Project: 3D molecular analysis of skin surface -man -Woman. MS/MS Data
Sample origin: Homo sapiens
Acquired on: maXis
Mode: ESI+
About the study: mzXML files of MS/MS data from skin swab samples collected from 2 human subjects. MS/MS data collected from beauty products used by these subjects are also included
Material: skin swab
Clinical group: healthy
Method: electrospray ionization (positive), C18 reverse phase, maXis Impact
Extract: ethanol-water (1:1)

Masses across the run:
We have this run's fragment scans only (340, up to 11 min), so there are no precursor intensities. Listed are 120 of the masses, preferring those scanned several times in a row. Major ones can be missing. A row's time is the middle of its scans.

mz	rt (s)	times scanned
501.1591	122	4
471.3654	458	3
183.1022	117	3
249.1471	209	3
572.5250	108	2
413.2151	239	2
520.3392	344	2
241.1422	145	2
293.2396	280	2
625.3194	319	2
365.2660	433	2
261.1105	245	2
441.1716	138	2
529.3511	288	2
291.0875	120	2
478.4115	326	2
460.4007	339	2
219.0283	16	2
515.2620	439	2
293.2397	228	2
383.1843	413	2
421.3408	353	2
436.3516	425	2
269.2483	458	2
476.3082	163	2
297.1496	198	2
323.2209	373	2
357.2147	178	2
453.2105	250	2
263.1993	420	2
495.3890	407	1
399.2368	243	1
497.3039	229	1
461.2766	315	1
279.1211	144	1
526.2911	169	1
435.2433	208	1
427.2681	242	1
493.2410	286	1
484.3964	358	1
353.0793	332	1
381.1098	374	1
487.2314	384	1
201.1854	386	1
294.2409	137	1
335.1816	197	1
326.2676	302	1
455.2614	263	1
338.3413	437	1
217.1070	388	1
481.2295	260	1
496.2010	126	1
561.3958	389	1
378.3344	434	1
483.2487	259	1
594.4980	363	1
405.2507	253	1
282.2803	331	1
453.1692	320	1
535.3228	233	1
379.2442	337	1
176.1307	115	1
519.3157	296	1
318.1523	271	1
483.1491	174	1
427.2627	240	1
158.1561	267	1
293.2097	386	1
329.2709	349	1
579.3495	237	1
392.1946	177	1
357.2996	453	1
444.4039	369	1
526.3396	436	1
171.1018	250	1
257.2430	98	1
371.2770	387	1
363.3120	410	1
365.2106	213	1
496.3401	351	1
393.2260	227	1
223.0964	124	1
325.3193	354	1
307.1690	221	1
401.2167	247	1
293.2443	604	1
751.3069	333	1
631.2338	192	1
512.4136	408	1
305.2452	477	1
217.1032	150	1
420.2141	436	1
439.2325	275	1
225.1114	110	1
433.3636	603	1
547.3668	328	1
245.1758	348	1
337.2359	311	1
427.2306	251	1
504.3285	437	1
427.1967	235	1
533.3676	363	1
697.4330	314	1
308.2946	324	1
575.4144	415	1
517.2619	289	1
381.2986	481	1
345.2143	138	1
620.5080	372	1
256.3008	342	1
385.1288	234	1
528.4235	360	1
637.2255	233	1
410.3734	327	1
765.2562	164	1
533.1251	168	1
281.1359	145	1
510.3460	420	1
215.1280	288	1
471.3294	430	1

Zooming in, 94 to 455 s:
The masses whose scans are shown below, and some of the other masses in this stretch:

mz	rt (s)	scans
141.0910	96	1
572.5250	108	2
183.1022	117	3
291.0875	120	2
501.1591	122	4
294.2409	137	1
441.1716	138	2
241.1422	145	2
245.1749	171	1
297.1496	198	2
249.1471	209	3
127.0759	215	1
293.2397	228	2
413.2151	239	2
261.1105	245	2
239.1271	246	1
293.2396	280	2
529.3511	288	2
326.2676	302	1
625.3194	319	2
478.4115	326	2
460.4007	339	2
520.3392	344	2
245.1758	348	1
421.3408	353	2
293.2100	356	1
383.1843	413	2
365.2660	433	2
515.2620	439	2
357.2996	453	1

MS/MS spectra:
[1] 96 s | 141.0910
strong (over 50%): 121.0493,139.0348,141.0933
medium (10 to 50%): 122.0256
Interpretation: Best ion formula, uncertain: C8H13O2+.

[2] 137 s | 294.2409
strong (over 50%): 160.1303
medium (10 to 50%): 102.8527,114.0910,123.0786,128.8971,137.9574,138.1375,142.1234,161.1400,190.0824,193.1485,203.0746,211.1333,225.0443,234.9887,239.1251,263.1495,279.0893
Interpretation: Best ion formula, uncertain: C18H32NO2+. This scan alone may not settle the call. Much of the strong signal is not assigned to this ion.

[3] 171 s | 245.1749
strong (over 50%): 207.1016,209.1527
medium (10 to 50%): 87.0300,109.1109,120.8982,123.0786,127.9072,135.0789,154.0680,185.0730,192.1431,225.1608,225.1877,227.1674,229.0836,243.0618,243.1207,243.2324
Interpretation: Best ion formula, uncertain: C13H25O4+. Much of the strong signal is not assigned to this ion.

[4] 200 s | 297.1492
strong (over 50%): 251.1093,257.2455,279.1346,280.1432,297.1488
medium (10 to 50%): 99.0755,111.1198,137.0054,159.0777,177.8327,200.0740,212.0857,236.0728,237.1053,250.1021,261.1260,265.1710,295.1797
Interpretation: Best ion formula, uncertain: C19H21O3+. This scan alone may not settle the call. Much of the strong signal is not assigned to this ion.

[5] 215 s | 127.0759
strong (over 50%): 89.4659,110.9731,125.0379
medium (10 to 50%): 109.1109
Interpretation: Best ion formula, uncertain: C7H11O2+. Much of the strong signal is not assigned to this ion.

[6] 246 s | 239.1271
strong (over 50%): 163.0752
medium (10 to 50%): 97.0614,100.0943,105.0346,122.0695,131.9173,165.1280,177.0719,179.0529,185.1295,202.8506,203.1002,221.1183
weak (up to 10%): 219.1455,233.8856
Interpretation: Best ion formula, uncertain: C13H19O4+. This scan alone may not settle the call.

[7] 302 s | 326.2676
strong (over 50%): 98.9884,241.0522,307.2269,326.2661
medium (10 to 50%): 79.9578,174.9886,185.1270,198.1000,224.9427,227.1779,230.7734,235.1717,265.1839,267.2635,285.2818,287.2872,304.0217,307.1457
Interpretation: Best ion formula, uncertain: C17H37NNaO3+. Another ion of the same compound would help confirm this. Much of the strong signal is not assigned to this ion.

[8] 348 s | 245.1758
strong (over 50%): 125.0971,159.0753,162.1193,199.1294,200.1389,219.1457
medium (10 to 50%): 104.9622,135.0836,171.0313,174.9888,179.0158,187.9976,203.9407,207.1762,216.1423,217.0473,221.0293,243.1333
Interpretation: Best ion formula, uncertain: C13H25O4+. This scan alone may not settle the call. Much of the strong signal is not assigned to this ion.

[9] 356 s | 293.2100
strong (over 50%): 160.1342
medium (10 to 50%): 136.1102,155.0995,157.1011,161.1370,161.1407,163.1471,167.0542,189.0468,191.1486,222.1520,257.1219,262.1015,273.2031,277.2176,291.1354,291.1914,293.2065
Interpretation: Best ion formula, uncertain: C18H29O3+. This scan alone may not settle the call. Much of the strong signal is not assigned to this ion.

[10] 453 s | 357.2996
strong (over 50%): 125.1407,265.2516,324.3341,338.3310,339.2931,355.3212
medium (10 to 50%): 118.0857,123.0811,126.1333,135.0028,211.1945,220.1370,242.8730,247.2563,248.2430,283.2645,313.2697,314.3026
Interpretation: Best ion formula, uncertain: C21H41O4+. Much of the strong signal is not assigned to this ion.

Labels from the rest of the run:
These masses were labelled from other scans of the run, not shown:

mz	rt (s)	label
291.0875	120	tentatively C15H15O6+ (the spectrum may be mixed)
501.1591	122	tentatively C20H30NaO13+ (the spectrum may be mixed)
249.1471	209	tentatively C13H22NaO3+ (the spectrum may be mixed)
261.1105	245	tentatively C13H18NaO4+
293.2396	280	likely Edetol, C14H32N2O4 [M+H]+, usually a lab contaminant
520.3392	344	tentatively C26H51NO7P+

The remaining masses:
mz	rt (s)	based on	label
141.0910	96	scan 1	tentatively C8H13O2+
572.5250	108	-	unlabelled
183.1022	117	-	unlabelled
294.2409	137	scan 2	tentatively C18H32NO2+ (the spectrum may be mixed)
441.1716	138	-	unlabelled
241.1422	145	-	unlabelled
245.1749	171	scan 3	tentatively C13H25O4+ (the spectrum may be mixed)
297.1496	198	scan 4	tentatively C19H21O3+ (the spectrum may be mixed)
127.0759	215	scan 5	tentatively C7H11O2+ (the spectrum may be mixed)
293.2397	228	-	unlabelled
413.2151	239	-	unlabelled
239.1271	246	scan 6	tentatively C13H19O4+
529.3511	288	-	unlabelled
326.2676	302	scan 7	tentatively C17H37NNaO3+ (the spectrum may be mixed)
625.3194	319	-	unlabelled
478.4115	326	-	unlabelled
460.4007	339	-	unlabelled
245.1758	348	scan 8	tentatively C13H25O4+ (the spectrum may be mixed)
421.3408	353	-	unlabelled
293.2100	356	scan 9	tentatively C18H29O3+ (the spectrum may be mixed)
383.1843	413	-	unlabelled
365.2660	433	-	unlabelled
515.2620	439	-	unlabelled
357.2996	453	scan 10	tentatively C21H41O4+ (the spectrum may be mixed)